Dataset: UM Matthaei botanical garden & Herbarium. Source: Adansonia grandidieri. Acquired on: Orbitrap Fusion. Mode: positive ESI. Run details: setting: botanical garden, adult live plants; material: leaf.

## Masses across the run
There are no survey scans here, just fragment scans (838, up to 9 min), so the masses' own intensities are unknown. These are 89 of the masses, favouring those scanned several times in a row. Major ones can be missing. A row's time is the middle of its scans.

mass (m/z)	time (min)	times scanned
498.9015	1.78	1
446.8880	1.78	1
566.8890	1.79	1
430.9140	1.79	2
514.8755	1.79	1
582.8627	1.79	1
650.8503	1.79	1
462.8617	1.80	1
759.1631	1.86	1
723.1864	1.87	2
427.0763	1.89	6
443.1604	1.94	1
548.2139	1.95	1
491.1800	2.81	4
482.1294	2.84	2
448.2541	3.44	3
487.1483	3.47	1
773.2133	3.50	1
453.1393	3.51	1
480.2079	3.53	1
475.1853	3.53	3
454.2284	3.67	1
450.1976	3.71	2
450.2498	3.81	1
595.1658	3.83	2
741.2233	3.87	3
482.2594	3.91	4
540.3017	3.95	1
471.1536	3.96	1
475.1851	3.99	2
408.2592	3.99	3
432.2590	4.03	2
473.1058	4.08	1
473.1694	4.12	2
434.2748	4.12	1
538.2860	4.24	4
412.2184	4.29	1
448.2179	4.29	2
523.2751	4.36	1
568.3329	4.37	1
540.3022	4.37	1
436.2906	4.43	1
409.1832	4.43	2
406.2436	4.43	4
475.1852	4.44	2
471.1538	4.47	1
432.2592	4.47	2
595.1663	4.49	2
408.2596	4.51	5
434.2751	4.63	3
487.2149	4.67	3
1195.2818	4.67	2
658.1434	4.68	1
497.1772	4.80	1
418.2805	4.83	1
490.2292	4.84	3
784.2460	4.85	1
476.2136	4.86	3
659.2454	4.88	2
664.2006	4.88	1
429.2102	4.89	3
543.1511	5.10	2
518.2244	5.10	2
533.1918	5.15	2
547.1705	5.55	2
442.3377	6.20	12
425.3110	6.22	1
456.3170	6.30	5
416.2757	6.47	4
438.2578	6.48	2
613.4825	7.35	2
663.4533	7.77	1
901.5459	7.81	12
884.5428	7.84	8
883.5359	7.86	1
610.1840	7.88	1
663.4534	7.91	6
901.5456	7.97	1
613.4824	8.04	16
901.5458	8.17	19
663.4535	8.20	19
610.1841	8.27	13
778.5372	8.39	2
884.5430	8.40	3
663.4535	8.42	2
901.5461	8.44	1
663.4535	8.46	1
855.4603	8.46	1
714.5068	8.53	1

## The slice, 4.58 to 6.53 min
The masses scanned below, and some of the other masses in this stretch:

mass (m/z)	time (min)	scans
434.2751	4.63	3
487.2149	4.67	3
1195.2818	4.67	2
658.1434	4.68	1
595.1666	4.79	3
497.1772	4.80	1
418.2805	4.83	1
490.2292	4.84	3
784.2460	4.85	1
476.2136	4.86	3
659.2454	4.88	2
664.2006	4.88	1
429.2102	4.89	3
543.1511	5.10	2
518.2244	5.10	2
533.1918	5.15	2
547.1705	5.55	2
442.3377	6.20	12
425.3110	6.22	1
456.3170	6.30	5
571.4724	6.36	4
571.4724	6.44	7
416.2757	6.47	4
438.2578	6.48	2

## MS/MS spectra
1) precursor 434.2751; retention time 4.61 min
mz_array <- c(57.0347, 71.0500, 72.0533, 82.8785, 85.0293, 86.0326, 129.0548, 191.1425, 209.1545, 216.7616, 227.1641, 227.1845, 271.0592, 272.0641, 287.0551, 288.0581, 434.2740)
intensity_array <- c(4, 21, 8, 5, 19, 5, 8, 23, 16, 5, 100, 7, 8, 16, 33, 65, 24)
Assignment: C21H40NO8+; most likely C21H36O8 as [M+NH4]+. No structure assigned. A better scan would help confirm this. Estimated probability 0.74.
Peaks:
- m/z 434.2740 precursor
- m/z 227.1641 C13H23O3+
- m/z 209.1545 C13H21O2+
- m/z 191.1425 C13H19O+
- m/z 129.0548 C6H9O3+
- m/z 85.0293 C4H5O2+
- m/z 71.0500 C4H7O+

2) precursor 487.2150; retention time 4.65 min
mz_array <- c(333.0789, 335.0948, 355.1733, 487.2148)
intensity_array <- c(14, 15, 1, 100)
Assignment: Tentatively C=CC(C)(CCC=C(C)CO)OC1OC(COC2OCC(O)C(O)C2O)C(O)C(O)C1O or a related isomer (C21H36O11, [M+Na]+). Estimated probability 0.52. Likely class: Fatty Acyls.
Structure candidates for C21H36O11 [M+Na]+, most likely first:
- C=CC(C)(CCC=C(C)CO)OC1OC(COC2OCC(O)C(O)C2O)C(O)C(O)C1O, p=0.17
- other, p=0.83
Peaks:
- m/z 487.2148 precursor
- m/z 355.1733 C16H28NaO7+
- m/z 335.0948 C11H20NaO10+
- m/z 333.0789 C11H18NaO10+

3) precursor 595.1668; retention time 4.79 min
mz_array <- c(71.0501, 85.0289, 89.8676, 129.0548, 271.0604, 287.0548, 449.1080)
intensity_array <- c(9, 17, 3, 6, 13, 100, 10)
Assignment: Composition C27H31O15+; not identified further. Estimated probability 1.00.
Peaks:
- m/z 449.1080 C21H21O11+
- m/z 287.0548 C15H11O6+
- m/z 271.0604 C15H11O5+
- m/z 129.0548 C6H9O3+
- m/z 85.0289 C4H5O2+
- m/z 71.0501 C4H7O+

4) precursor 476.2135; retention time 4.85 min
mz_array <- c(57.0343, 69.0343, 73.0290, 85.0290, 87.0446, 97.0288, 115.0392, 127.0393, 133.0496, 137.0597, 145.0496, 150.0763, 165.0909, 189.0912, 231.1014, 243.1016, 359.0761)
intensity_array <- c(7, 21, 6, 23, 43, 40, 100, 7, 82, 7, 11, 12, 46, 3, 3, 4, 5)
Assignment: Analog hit: Darendoside A | OCC1OC(OCCc2ccc(O)cc2)C(OC2OCC(O)(CO)C2O)C(O)C1O | [M+NH4]+ | delta +26.0157 | +C2H2. Formula C21H30O11, [M+NH4]+. Likely change: C2H2 more (two carbons and a double bond). The formula is firmer than the structure.
Peaks:
- m/z 243.1016 C15H15O3+
- m/z 231.1014 C14H15O3+
- m/z 189.0912 C12H13O2+
- m/z 150.0763 C5H12NO4+
- m/z 145.0496 C6H9O4+
- m/z 137.0597 C8H9O2+
- m/z 133.0496 C5H9O4+
- m/z 127.0393 C6H7O3+
- m/z 115.0392 C5H7O3+
- m/z 97.0288 C5H5O2+
- m/z 87.0446 C4H7O2+
- m/z 85.0290 C4H5O2+
- m/z 73.0290 C3H5O2+
- m/z 69.0343 C4H5O+
- m/z 57.0343 C3H5O+

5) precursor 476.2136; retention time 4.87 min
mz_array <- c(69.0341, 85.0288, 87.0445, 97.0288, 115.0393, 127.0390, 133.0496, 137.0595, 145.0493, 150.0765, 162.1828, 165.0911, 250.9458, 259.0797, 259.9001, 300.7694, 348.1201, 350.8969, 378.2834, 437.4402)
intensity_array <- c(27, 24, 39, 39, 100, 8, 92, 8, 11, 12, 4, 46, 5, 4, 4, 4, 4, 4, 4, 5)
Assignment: C21H34NO11+; most likely C21H30O11 as [M+NH4]+. No structure assigned. Estimated probability 0.99. Likely class: Organooxygen compounds.
Structure candidates for C21H30O11 [M+NH4]+, most likely first:
- 2-Methoxy-4-allylphenyl 6-O-apio-furanosyl-glucopyranoside, C=CCc1ccc(OC2OC(COC3OCC(O)(CO)C3O)C(O)C(O)C2O)c(OC)c1, p=0.50
- Gein, C=CCc1ccc(OC2OC(COC3OCC(O)C(O)C3O)C(O)C(O)C2O)c(OC)c1, p=0.04
- other, p=0.46
Peaks:
- m/z 165.0911 C10H13O2+
- m/z 150.0765 C5H12NO4+
- m/z 145.0493 C6H9O4+
- m/z 137.0595 C8H9O2+
- m/z 133.0496 C5H9O4+
- m/z 127.0390 C6H7O3+
- m/z 115.0393 C5H7O3+
- m/z 97.0288 C5H5O2+
- m/z 87.0445 C4H7O2+
- m/z 85.0288 C4H5O2+
- m/z 69.0341 C4H5O+

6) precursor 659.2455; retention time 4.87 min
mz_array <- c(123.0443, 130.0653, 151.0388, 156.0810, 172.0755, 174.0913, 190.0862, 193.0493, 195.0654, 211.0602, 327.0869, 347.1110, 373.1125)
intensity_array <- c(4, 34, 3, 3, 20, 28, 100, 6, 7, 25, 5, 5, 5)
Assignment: By mass alone: 130.0653 C9H8N+. Tentative formulas, best first: C32H39N2O13+, score 0.11.

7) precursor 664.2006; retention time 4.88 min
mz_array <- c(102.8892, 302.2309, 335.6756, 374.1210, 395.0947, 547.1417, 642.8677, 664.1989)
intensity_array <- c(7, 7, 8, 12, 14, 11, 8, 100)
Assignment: Best ion formula, uncertain: C24H39O21+. What was isolated is the M+1 isotope of that ion.

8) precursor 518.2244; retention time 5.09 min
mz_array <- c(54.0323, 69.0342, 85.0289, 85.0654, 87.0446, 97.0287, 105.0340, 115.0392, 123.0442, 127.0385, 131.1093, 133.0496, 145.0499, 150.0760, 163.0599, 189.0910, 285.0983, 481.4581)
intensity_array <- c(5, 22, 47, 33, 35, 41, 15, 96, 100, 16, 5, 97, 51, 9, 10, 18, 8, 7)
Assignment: C23H36NO12+; most likely C23H32O12 as [M+NH4]+. No structure assigned. Estimated probability 0.97.
Peaks:
- m/z 285.0983 C13H17O7+
- m/z 189.0910 C12H13O2+
- m/z 163.0599 C6H11O5+
- m/z 150.0760 C5H12NO4+
- m/z 145.0499 C6H9O4+
- m/z 133.0496 C5H9O4+
- m/z 127.0385 C6H7O3+
- m/z 123.0442 C7H7O2+
- m/z 115.0392 C5H7O3+
- m/z 105.0340 C7H5O+
- m/z 97.0287 C5H5O2+
- m/z 87.0446 C4H7O2+
- m/z 85.0654 C5H9O+
- m/z 85.0289 C4H5O2+
- m/z 69.0342 C4H5O+

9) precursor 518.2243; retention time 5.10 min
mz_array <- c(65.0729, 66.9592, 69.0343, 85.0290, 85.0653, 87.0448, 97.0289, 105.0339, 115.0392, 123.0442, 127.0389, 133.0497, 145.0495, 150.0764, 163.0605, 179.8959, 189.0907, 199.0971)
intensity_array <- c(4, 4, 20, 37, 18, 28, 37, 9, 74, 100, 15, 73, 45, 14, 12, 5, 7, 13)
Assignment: C23H36NO12+; most likely C23H32O12 as [M+NH4]+. No structure assigned. Estimated probability 0.97.
Peaks:
- m/z 199.0971 C10H15O4+
- m/z 189.0907 C12H13O2+
- m/z 163.0605 C6H11O5+
- m/z 150.0764 C5H12NO4+
- m/z 145.0495 C6H9O4+
- m/z 133.0497 C5H9O4+
- m/z 127.0389 C6H7O3+
- m/z 123.0442 C7H7O2+
- m/z 115.0392 C5H7O3+
- m/z 105.0339 C7H5O+
- m/z 97.0289 C5H5O2+
- m/z 87.0448 C4H7O2+
- m/z 85.0653 C5H9O+
- m/z 85.0290 C4H5O2+
- m/z 69.0343 C4H5O+

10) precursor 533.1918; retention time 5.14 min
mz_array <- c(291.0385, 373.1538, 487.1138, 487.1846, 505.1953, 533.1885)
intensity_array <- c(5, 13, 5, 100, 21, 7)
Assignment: Tentative formulas, best first: C29H29N2O8+, score 0.65. If right, neutral C29H28N2O8, [M+H]+. Under C29H29N2O8+: fragments: 505.1953 C28H29N2O7+, 487.1846 C28H27N2O6+, 373.1538 C23H21N2O3+.

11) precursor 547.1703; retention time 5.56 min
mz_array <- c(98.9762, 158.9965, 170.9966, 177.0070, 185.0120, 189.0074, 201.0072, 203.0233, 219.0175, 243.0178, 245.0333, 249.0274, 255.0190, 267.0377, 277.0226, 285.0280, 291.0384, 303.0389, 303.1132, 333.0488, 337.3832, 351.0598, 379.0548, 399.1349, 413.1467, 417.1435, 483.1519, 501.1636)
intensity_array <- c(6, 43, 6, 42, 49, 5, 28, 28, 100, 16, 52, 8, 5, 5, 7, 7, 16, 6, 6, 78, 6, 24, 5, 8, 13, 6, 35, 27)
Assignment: Losses from the precursor: CH2O2 to 501.1636. Tentative formulas, best first: C21H31N4O11S+, score 0.29.

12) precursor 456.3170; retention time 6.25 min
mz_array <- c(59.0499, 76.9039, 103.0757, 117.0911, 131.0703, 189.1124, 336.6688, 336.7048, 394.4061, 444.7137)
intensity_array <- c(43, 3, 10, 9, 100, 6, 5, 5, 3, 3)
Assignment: C21H46NO9+; most likely C21H42O9 as [M+NH4]+. No structure assigned. Estimated probability 0.99. Likely class: Organooxygen compounds.
Structure candidates for C21H42O9 [M+NH4]+, most likely first:
- CC(O)COC(C)COC(C)COC(C)COC(C)COC(C)COC(C)C(=O)O (in silico), p=0.15
- CC(O)COC(C)COC(C)COC(C)COC(C)COC(C)COCCC(=O)O, p=0.05
- other, p=0.80
Peaks:
- m/z 189.1124 C9H17O4+
- m/z 131.0703 C6H11O3+
- m/z 117.0911 C6H13O2+
- m/z 103.0757 C5H11O2+
- m/z 59.0499 C3H7O+

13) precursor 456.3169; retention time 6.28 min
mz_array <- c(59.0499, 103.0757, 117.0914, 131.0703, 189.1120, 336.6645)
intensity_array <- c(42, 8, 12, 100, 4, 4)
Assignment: C21H46NO9+; most likely C21H42O9 as [M+NH4]+. No structure assigned. Estimated probability 0.99.
Structure candidates for C21H42O9 [M+NH4]+, most likely first:
- CC(O)COC(C)COC(C)COC(C)COC(C)COC(C)COC(C)C(=O)O (in silico), p=0.15
- CC(O)COC(C)COC(C)COC(C)COC(C)COC(C)COCCC(=O)O, p=0.05
- other, p=0.80
Peaks:
- m/z 189.1120 C9H17O4+
- m/z 131.0703 C6H11O3+
- m/z 117.0914 C6H13O2+
- m/z 103.0757 C5H11O2+
- m/z 59.0499 C3H7O+

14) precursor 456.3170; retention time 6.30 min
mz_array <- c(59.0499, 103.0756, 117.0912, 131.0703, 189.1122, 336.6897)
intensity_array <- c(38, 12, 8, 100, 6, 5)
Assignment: C21H46NO9+; most likely C21H42O9 as [M+NH4]+. No structure assigned. Estimated probability 0.99. Likely class: Organooxygen compounds.
Structure candidates for C21H42O9 [M+NH4]+, most likely first:
- CC(O)COC(C)COC(C)COC(C)COC(C)COC(C)COC(C)C(=O)O (in silico), p=0.15
- CC(O)COC(C)COC(C)COC(C)COC(C)COC(C)COCCC(=O)O, p=0.05
- other, p=0.80
Peaks:
- m/z 189.1122 C9H17O4+
- m/z 131.0703 C6H11O3+
- m/z 117.0912 C6H13O2+
- m/z 103.0756 C5H11O2+
- m/z 59.0499 C3H7O+

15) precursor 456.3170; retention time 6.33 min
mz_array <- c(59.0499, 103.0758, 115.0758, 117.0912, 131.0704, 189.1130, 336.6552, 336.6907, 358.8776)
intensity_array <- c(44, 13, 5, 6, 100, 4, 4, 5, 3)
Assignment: C21H46NO9+; most likely C21H42O9 as [M+NH4]+. No structure assigned. Estimated probability 0.99.
Structure candidates for C21H42O9 [M+NH4]+, most likely first:
- CC(O)COC(C)COC(C)COC(C)COC(C)COC(C)COC(C)C(=O)O (in silico), p=0.15
- CC(O)COC(C)COC(C)COC(C)COC(C)COC(C)COCCC(=O)O, p=0.05
- other, p=0.80
Peaks:
- m/z 131.0704 C6H11O3+
- m/z 117.0912 C6H13O2+
- m/z 115.0758 C6H11O2+
- m/z 103.0758 C5H11O2+
- m/z 59.0499 C3H7O+

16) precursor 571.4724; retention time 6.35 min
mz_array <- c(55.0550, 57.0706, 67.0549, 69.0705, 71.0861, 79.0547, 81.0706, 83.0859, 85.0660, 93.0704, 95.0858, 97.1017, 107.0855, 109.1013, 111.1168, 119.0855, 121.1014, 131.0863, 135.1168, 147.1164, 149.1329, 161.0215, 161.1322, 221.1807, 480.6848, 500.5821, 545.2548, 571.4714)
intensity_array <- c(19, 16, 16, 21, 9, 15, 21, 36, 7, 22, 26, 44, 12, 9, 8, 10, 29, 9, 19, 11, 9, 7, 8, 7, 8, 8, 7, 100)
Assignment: Composition C37H63O4+; not identified further. Estimated probability 0.99. Likely class: Glycerolipids.
Peaks:
- m/z 571.4714 precursor
- m/z 161.1322 C12H17+
- m/z 149.1329 C11H17+
- m/z 147.1164 C11H15+
- m/z 135.1168 C10H15+
- m/z 131.0863 C10H11+
- m/z 121.1014 C9H13+
- m/z 119.0855 C9H11+
- m/z 111.1168 C8H15+
- m/z 109.1013 C8H13+
- m/z 107.0855 C8H11+
- m/z 97.1017 C7H13+
- m/z 95.0858 C7H11+
- m/z 93.0704 C7H9+
- m/z 83.0859 C6H11+
- m/z 81.0706 C6H9+
- m/z 79.0547 C6H7+
- m/z 71.0861 C5H11+
- m/z 69.0705 C5H9+
- m/z 67.0549 C5H7+
- m/z 57.0706 C4H9+
- m/z 55.0550 C4H7+

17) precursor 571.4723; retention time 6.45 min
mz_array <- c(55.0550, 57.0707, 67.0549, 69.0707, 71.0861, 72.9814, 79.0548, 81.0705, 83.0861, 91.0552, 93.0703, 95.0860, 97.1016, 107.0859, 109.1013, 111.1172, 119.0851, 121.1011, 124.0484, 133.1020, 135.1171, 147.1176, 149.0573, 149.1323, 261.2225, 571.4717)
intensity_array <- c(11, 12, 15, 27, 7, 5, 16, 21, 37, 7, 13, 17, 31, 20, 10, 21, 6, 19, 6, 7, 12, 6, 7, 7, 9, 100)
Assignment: Composition C37H63O4+; not identified further. Estimated probability 0.99. Likely class: Glycerolipids.
Peaks:
- m/z 571.4717 precursor
- m/z 261.2225 C18H29O+
- m/z 149.1323 C11H17+
- m/z 147.1176 C11H15+
- m/z 135.1171 C10H15+
- m/z 133.1020 C10H13+
- m/z 121.1011 C9H13+
- m/z 119.0851 C9H11+
- m/z 111.1172 C8H15+
- m/z 109.1013 C8H13+
- m/z 107.0859 C8H11+
- m/z 97.1016 C7H13+
- m/z 95.0860 C7H11+
- m/z 93.0703 C7H9+
- m/z 91.0552 C7H7+
- m/z 83.0861 C6H11+
- m/z 81.0705 C6H9+
- m/z 79.0548 C6H7+
- m/z 71.0861 C5H11+
- m/z 69.0707 C5H9+
- m/z 67.0549 C5H7+
- m/z 57.0707 C4H9+
- m/z 55.0550 C4H7+

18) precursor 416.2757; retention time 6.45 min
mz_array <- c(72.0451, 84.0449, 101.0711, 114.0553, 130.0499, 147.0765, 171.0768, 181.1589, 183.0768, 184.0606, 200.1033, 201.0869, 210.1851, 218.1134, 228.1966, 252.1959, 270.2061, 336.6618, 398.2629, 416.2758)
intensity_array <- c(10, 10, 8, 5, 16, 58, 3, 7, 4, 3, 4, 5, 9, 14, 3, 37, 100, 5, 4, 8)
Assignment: C20H38N3O6+; most likely C20H37N3O6 as [M+H]+. No structure assigned. Estimated probability 0.92. Likely class: Carboxylic acids and derivatives.
Structure candidates for C20H37N3O6 [M+H]+, most likely first:
- CCCCCCCCCC(O)CC(=O)NCCC(=O)NC(CCC(N)=O)C(=O)O (in silico), p=0.17
- other, p=0.83
Peaks:
- m/z 416.2758 precursor
- m/z 270.2061 C15H28NO3+
- m/z 252.1959 C15H26NO2+
- m/z 218.1134 C8H16N3O4+
- m/z 210.1851 C13H24NO+
- m/z 201.0869 C8H13N2O4+
- m/z 181.1589 C12H21O+
- m/z 147.0765 C5H11N2O3+
- m/z 130.0499 C5H8NO3+
- m/z 114.0553 C5H8NO2+
- m/z 101.0711 C4H9N2O+
- m/z 84.0449 C4H6NO+
- m/z 72.0451 C3H6NO+

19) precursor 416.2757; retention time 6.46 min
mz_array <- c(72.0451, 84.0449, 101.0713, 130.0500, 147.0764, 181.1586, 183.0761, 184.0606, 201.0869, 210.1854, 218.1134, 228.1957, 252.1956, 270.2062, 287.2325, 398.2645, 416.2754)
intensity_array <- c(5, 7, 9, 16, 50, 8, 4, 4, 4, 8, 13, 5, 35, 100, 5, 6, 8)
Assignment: C20H38N3O6+; most likely C20H37N3O6 as [M+H]+. No structure assigned. Estimated probability 0.92.
Structure candidates for C20H37N3O6 [M+H]+, most likely first:
- CCCCCCCCCC(O)CC(=O)NCCC(=O)NC(CCC(N)=O)C(=O)O (in silico), p=0.17
- other, p=0.83
Peaks:
- m/z 416.2754 precursor
- m/z 398.2645 C20H36N3O5+
- m/z 287.2325 C15H31N2O3+
- m/z 270.2062 C15H28NO3+
- m/z 252.1956 C15H26NO2+
- m/z 228.1957 C13H26NO2+
- m/z 218.1134 C8H16N3O4+
- m/z 210.1854 C13H24NO+
- m/z 201.0869 C8H13N2O4+
- m/z 184.0606 C8H10NO4+
- m/z 183.0761 C8H11N2O3+
- m/z 181.1586 C12H21O+
- m/z 147.0764 C5H11N2O3+
- m/z 130.0500 C5H8NO3+
- m/z 101.0713 C4H9N2O+
- m/z 84.0449 C4H6NO+
- m/z 72.0451 C3H6NO+

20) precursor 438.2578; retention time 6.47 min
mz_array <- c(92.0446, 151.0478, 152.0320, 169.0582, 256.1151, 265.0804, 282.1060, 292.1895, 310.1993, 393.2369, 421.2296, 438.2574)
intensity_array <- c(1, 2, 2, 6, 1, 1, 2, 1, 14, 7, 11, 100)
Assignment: Appears at about the same time as scan 18, and together they fit one molecule, C20H37N3O6, as [M+H]+ there and [M+Na]+ here. So this ion is probably C20H37N3NaO6+.
Peaks:
- m/z 438.2574 precursor
- m/z 421.2296 C20H34N2NaO6+
- m/z 393.2369 C19H34N2NaO5+
- m/z 310.1993 C15H29NNaO4+
- m/z 282.1060 C10H17N3NaO5+
- m/z 265.0804 C10H14N2NaO5+
- m/z 169.0582 C5H10N2NaO3+
- m/z 152.0320 C5H7NNaO3+
- m/z 151.0478 C5H8N2NaO2+

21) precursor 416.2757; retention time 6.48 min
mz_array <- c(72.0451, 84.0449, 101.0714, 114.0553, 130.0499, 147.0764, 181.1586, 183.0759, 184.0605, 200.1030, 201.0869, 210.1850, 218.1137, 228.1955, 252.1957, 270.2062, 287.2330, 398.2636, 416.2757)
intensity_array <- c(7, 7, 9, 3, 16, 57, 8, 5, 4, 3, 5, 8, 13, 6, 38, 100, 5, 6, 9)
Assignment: C20H38N3O6+; most likely C20H37N3O6 as [M+H]+. No structure assigned. Estimated probability 0.92.
Structure candidates for C20H37N3O6 [M+H]+, most likely first:
- CCCCCCCCCC(O)CC(=O)NCCC(=O)NC(CCC(N)=O)C(=O)O (in silico), p=0.17
- other, p=0.83
Peaks:
- m/z 416.2757 precursor
- m/z 398.2636 C20H36N3O5+
- m/z 287.2330 C15H31N2O3+
- m/z 270.2062 C15H28NO3+
- m/z 252.1957 C15H26NO2+
- m/z 228.1955 C13H26NO2+
- m/z 218.1137 C8H16N3O4+
- m/z 210.1850 C13H24NO+
- m/z 201.0869 C8H13N2O4+
- m/z 184.0605 C8H10NO4+
- m/z 183.0759 C8H11N2O3+
- m/z 181.1586 C12H21O+
- m/z 147.0764 C5H11N2O3+
- m/z 130.0499 C5H8NO3+
- m/z 101.0714 C4H9N2O+
- m/z 84.0449 C4H6NO+
- m/z 72.0451 C3H6NO+

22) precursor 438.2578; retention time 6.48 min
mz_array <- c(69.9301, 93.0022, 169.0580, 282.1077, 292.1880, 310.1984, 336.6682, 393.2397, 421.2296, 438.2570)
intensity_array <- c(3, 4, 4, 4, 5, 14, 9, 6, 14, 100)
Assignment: Comes out with scan 18, and the two masses fit one molecule, C20H37N3O6, as [M+H]+ there and [M+Na]+ here. That would make the ion C20H37N3NaO6+.
Structure candidates for C20H37N3O6 [M+Na]+, most likely first:
- CCCCCCCCCC(O)CC(=O)NC(C)C(=O)NC(CCC(N)=O)C(=O)O (in silico), p=0.19
- other, p=0.81
Peaks:
- m/z 438.2570 precursor
- m/z 421.2296 C20H34N2NaO6+
- m/z 169.0580 C5H10N2NaO3+

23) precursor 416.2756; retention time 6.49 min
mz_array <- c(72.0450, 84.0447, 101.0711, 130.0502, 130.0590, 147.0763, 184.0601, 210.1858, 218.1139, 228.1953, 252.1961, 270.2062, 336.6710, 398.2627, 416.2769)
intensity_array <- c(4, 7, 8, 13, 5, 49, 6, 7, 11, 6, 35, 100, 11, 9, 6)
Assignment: C20H38N3O6+; most likely C20H37N3O6 as [M+H]+. No structure assigned. Estimated probability 0.91. Likely class: Carboxylic acids and derivatives.
Structure candidates for C20H37N3O6 [M+H]+, most likely first:
- CCCCCCCCCC(O)CC(=O)NCCC(=O)NC(CCC(N)=O)C(=O)O (in silico), p=0.17
- other, p=0.83
Peaks:
- m/z 416.2769 precursor
- m/z 270.2062 C15H28NO3+
- m/z 252.1961 C15H26NO2+
- m/z 228.1953 C13H26NO2+
- m/z 218.1139 C8H16N3O4+
- m/z 210.1858 C13H24NO+
- m/z 184.0601 C8H10NO4+
- m/z 147.0763 C5H11N2O3+
- m/z 130.0502 C5H8NO3+
- m/z 101.0711 C4H9N2O+
- m/z 84.0447 C4H6NO+
- m/z 72.0450 C3H6NO+

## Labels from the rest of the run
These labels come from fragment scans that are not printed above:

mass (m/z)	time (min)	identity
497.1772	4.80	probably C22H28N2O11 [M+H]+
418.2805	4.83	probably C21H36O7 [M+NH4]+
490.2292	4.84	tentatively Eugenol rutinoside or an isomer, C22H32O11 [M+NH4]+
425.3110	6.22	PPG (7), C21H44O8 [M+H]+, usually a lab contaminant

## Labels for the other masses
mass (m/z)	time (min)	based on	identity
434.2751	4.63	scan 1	probably C21H36O8 [M+NH4]+
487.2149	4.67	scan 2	tentatively C=CC(C)(CCC=C(C)CO)OC1OC(COC2OCC(O)C(O)C2O)C(O)C(O)C1O or an isomer, C21H36O11 [M+Na]+
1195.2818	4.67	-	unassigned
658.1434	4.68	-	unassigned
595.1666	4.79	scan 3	C27H31O15+
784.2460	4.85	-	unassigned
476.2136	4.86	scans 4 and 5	probably C21H30O11 [M+NH4]+
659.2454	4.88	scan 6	unassigned
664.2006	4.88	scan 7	perhaps an isotope peak of C24H39O21+
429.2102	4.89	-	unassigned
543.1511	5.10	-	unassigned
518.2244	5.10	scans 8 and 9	probably C23H32O12 [M+NH4]+
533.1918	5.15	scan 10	unassigned
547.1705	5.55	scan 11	unassigned
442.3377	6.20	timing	probably [M+NH4]+ of the molecule that gives 425.3110 (PPG (7)), usually a lab contaminant
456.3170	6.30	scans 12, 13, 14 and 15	probably C21H42O9 [M+NH4]+
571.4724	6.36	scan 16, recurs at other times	C37H63O4+ (perhaps background, or a peak's tail)
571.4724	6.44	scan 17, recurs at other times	C37H63O4+ (perhaps background, or a peak's tail)
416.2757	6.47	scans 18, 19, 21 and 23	probably C20H37N3O6 [M+H]+
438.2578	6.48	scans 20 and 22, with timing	probably [M+Na]+ of the molecule that gives 416.2757 (C20H37N3O6)

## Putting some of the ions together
- At 6.22 min, 2 masses probably come from one molecule, PPG (7) (C21H44O8), usually a lab contaminant: 425.3110 [M+H]+ and 442.3377 [M+NH4]+.
- At 6.47 min, 2 masses probably come from one molecule, C20H37N3O6: 416.2757 [M+H]+ and 438.2578 [M+Na]+.